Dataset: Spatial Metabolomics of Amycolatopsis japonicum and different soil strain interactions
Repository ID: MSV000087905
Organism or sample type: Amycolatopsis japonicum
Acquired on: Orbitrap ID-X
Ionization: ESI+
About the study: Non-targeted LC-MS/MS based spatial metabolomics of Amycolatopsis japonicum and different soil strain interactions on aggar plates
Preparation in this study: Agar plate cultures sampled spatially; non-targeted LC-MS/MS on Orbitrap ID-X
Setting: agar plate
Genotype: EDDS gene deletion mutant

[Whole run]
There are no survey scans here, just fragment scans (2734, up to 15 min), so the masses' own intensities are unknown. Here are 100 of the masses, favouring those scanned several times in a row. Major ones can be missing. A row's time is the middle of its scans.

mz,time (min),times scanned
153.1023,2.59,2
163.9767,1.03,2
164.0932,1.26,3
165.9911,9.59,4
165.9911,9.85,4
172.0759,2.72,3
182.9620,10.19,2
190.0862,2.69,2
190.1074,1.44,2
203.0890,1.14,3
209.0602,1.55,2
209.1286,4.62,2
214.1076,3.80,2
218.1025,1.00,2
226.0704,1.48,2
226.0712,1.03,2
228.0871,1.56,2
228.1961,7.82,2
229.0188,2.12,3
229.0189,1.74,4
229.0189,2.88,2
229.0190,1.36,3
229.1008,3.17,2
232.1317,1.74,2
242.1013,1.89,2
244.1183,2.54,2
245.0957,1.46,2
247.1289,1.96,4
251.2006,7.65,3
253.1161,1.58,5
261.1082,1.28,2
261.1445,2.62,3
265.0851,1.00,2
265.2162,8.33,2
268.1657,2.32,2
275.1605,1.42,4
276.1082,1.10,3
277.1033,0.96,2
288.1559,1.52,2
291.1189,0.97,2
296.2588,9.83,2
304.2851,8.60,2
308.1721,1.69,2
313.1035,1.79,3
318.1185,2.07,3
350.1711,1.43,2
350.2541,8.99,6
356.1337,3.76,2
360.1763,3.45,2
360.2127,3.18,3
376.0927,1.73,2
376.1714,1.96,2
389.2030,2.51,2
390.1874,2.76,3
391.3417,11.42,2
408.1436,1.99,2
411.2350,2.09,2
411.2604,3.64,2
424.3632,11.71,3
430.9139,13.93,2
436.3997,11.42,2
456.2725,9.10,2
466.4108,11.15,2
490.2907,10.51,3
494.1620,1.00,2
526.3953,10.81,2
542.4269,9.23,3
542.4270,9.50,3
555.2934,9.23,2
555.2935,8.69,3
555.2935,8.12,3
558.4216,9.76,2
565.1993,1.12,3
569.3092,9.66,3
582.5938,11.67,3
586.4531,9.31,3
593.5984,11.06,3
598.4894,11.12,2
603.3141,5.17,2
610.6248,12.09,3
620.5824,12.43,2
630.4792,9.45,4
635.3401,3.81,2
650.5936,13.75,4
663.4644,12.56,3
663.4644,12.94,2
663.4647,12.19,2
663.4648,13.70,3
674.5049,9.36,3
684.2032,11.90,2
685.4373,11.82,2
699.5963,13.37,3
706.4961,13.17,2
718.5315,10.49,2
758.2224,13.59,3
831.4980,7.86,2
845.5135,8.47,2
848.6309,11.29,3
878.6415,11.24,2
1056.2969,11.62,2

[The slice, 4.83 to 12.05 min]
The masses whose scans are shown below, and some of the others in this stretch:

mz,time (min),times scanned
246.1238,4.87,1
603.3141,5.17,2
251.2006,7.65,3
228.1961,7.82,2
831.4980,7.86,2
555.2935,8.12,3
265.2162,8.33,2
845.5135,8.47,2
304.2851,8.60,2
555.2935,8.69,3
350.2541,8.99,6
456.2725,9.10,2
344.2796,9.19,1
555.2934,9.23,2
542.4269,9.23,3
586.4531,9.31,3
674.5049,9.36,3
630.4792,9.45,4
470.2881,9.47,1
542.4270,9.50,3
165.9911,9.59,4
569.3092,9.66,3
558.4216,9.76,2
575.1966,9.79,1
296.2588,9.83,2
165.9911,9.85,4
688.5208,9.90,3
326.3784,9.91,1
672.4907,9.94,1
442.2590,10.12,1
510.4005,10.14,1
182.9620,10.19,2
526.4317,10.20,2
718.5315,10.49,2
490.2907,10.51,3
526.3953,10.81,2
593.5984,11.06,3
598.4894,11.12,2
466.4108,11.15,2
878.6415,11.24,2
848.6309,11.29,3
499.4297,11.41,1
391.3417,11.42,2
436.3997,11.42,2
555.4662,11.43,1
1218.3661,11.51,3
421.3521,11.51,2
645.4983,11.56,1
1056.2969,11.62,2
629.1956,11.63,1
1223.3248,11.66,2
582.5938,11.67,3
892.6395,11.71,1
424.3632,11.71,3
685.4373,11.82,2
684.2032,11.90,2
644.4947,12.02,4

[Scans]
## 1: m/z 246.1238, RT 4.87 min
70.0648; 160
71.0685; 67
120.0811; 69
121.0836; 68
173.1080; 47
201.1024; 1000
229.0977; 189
Ion C13H16N3O2+, likely [M+H]+ of C13H15N3O2; structure open. Estimated probability 0.86.
Peaks:
229.0977 C13H13N2O2+ loss of NH3
201.1024 C12H13N2O+ loss of CH3NO
173.1080 C11H13N2+ loss of C2H3NO2
120.0811 C8H10N+ loss of C5H6N2O2
70.0648 C4H8N+ loss of C9H8N2O2

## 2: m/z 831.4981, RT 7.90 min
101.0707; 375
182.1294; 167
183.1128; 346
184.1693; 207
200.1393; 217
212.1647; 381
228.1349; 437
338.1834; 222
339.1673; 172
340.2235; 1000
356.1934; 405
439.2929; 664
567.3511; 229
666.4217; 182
Low-mass fragments fit 101.0707 C4H9N2O+.

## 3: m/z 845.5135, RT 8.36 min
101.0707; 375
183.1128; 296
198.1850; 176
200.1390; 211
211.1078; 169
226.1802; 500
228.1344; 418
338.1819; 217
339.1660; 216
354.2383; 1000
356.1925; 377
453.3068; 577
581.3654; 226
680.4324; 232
Low-mass fragments fit 101.0707 C4H9N2O+.

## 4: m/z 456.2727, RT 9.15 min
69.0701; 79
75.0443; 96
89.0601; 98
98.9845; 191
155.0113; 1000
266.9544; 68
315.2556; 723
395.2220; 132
Composition C20H43NO8P+; not identified further. Another ion of the same compound would help confirm this.

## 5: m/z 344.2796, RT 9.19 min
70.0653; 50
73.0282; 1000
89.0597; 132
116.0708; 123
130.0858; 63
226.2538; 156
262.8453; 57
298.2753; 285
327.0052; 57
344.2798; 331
Best ion formula, uncertain: C19H38NO4+. Estimated probability 0.74.
Peaks:
344.2798 C19H38NO4+ (precursor)
130.0858 C6H12NO2+
116.0708 C5H10NO2+
73.0282 C3H5O2+
70.0653 C4H8N+

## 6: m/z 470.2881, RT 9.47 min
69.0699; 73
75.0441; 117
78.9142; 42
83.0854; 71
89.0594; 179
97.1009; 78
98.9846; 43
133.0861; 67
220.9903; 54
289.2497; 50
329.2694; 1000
Composition C21H45NO8P+; not identified further.

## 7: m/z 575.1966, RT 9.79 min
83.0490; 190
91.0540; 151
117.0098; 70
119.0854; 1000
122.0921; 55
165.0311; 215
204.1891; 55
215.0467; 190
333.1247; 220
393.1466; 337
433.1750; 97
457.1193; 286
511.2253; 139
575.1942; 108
Low-mass fragments fit 119.0854 C9H11+, 91.0540 C7H7+, 83.0490 C5H7O+. Commonly read as 91.0540 (benzyl or tropylium), though other structures fit.

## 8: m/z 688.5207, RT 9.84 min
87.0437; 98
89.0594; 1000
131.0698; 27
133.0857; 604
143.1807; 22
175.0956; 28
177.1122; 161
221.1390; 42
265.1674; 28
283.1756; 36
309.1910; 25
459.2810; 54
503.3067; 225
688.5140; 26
Ion C34H74NO12+, likely [M+NH4]+ of C34H70O12; structure open. Estimated probability 0.89.
Structure candidates for C34H70O12 [M+NH4]+, most likely first:
0.36 CCCCCCCCCCCCOCCOCCOCCOCCOCCOCCOCCOCCOCCOCCOCCO
0.04 CCCCCCCCCCC(C)OCCOCCOCCOCCOCCOCCOCCOCCOCCOCCOCCO (in silico)
0.60 not listed
Peaks:
688.5140 C34H74NO12+ (precursor)
503.3067 C22H47O12+ loss of C12H27N
221.1390 C10H21O5+
177.1122 C8H17O4+
133.0857 C6H13O3+
89.0594 C4H9O2+
87.0437 C4H7O2+

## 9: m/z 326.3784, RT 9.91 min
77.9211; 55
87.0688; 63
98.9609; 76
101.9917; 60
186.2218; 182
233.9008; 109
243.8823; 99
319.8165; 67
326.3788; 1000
[M]+ of C22H48N; a weak lead is Didecyl-dimethylammonium, CCCCCCCCCC[N+](C)(C)CCCCCCCCCC or something close to it.

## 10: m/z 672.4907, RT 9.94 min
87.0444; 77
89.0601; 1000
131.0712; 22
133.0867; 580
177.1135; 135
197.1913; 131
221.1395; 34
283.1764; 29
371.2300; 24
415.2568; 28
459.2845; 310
Best ion formula, uncertain: C33H70NO12+. The call may need more than this one scan.

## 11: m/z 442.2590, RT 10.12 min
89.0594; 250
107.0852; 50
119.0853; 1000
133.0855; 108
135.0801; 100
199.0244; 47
Best ion formula, uncertain: C26H36NO5+. Estimated probability 0.53.
Peaks:
135.0801 C9H11O+
119.0853 C9H11+
107.0852 C8H11+

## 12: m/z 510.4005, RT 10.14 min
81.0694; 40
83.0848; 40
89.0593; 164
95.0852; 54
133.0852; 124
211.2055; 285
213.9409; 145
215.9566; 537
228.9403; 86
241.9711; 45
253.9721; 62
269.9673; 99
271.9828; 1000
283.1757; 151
Best ion formula, uncertain: C26H56NO8+. Another ion of the same compound would help confirm this.

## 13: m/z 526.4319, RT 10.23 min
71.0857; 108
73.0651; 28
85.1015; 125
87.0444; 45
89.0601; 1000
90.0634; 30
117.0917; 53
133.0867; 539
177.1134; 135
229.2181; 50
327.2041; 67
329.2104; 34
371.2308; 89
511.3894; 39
[M+NH4]+ of C27H56O8; a weak lead is CCCCCCCCCCCCCOCCOCCOCCOCCOCCOCCOCCO or something close to it. A better scan would help confirm this. Estimated probability 0.65.
Peaks:
117.0917 C6H13O2+
87.0444 C4H7O2+
85.1015 C6H13+
71.0857 C5H11+

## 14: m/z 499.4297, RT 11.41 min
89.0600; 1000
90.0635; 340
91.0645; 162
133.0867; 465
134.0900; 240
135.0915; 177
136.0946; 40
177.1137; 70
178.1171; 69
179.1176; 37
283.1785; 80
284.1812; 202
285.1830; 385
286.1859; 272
Low-mass fragments fit 135.0915 C8H11N2+, 89.0600 C4H9O2+. Commonly read as 89.0600 (polyethylene glycol unit), though other structures fit.

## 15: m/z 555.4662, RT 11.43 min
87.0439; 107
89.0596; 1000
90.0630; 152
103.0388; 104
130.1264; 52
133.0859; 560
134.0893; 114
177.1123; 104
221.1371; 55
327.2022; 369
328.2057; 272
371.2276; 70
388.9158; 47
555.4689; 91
Ion C29H64NO8+, likely [M+NH4]+ of C29H60O8; structure open. The selected precursor is its M+1 isotope peak. Estimated probability 0.86.

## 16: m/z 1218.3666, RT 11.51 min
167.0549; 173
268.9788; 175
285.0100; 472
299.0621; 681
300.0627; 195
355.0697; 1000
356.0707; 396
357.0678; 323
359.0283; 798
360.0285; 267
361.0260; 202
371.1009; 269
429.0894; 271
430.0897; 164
Likely siloxane background ion. Estimated probability 0.95.

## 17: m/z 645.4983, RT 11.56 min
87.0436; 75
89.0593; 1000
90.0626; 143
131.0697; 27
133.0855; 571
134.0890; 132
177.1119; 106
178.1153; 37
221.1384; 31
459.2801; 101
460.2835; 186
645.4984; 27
Ion C32H70NO11+, likely [M+NH4]+ of C32H66O11; structure open. The selected precursor is its M+1 isotope peak. Estimated probability 0.84.

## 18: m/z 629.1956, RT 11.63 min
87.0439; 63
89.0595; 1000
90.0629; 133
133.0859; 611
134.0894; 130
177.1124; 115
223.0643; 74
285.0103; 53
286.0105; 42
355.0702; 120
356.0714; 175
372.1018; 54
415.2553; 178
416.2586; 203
Low-mass fragments fit 133.0859 C6H13O3+, 89.0595 C4H9O2+, 87.0439 C4H7O2+. Commonly read as 133.0859 (polyethylene glycol unit), 89.0595 (polyethylene glycol unit), though other structures fit.

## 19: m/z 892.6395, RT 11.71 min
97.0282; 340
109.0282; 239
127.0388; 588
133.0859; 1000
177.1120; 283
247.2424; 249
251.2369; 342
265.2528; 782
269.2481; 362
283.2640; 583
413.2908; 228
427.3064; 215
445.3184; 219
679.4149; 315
Low-mass fragments fit 133.0859 C6H13O3+, 127.0388 C6H7O3+, 109.0282 C6H5O2+, 97.0282 C5H5O2+. Commonly read as 133.0859 (polyethylene glycol unit), though other structures fit.

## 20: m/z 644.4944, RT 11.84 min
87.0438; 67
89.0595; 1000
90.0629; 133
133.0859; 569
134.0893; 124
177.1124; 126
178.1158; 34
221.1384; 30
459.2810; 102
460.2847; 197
Ion C32H70NO11+, likely [M+NH4]+ of C32H66O11; structure open. Estimated probability 0.88. Class: Organooxygen compounds.
Structure candidates for C32H66O11 [M+NH4]+, most likely first:
0.37 CCCCCCCCCCCCOCCOCCOCCOCCOCCOCCOCCOCCOCCOCCO
0.06 CC(C)CC(C)CC(CC(C)C)OCCOCCOCCOCCOCCOCCOCCOCCOCCOCCO
0.04 CCCCCCCCCCC(C)OCCOCCOCCOCCOCCOCCOCCOCCOCCOCCO (in silico)
0.53 not listed
Peaks:
177.1124 C8H17O4+
133.0859 C6H13O3+
89.0595 C4H9O2+
87.0438 C4H7O2+

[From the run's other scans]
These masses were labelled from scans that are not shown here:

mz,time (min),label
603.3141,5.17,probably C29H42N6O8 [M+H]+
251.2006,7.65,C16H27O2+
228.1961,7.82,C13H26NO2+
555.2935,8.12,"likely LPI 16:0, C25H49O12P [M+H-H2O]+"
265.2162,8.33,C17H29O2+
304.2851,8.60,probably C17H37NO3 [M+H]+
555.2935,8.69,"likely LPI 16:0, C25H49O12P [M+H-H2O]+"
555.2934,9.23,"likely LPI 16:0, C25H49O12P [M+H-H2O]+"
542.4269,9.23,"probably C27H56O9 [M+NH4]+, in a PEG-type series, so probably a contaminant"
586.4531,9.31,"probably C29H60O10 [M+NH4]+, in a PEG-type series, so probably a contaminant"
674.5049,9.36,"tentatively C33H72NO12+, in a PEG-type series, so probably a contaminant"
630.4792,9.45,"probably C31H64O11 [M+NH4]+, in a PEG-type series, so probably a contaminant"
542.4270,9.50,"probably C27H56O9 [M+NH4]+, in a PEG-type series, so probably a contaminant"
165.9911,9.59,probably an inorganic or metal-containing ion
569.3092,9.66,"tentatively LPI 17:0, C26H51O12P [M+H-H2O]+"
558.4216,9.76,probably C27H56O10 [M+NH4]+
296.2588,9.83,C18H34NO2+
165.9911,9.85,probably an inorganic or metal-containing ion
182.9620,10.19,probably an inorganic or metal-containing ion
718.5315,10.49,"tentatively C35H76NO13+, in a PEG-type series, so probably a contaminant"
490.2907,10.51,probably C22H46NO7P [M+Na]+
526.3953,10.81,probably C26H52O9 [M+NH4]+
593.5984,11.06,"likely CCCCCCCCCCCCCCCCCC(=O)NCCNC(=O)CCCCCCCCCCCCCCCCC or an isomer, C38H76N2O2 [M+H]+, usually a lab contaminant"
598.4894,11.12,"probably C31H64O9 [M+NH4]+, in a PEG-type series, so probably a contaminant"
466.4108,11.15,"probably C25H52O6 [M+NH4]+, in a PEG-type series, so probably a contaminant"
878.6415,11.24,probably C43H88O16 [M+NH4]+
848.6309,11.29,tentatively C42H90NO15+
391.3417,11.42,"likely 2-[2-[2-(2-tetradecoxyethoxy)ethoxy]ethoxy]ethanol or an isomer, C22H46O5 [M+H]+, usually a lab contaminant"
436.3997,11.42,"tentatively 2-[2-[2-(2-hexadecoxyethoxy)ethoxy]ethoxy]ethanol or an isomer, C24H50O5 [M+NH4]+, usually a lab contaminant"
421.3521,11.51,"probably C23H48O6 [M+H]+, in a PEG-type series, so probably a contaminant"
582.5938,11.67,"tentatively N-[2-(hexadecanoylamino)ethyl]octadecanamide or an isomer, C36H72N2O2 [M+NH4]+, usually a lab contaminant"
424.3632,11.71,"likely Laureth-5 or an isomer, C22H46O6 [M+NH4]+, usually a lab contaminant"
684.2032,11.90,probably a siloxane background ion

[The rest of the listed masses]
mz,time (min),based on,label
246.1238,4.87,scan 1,probably C13H15N3O2 [M+H]+
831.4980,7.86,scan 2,unknown
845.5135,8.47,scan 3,unknown
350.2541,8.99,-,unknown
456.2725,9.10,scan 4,probably C20H43NO8P+
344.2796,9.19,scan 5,tentatively C19H38NO4+
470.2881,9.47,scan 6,probably C21H45NO8P+
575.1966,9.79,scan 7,unknown
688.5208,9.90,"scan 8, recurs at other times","probably C34H70O12 [M+NH4]+ (perhaps background, or a peak's tail)"
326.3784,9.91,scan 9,"tentatively Didecyl-dimethylammonium or an isomer, C22H48N [M]+, usually a lab contaminant"
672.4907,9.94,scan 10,tentatively C33H70NO12+
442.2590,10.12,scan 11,tentatively C26H36NO5+
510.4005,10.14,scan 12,tentatively C26H56NO8+
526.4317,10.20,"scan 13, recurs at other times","tentatively CCCCCCCCCCCCCOCCOCCOCCOCCOCCOCCOCCO or an isomer, C27H56O8 [M+NH4]+, usually a lab contaminant (perhaps background, or a peak's tail)"
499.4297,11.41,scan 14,unknown
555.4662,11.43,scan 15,perhaps an isotope peak of C29H64NO8+
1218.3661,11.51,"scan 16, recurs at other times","probably a siloxane background ion (perhaps background, or a peak's tail)"
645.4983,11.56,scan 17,perhaps an isotope peak of C32H70NO11+
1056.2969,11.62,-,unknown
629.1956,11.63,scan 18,unknown
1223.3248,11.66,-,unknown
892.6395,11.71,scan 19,unknown
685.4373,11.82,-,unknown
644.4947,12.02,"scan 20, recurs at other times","probably C32H66O11 [M+NH4]+ (perhaps background, or a peak's tail)"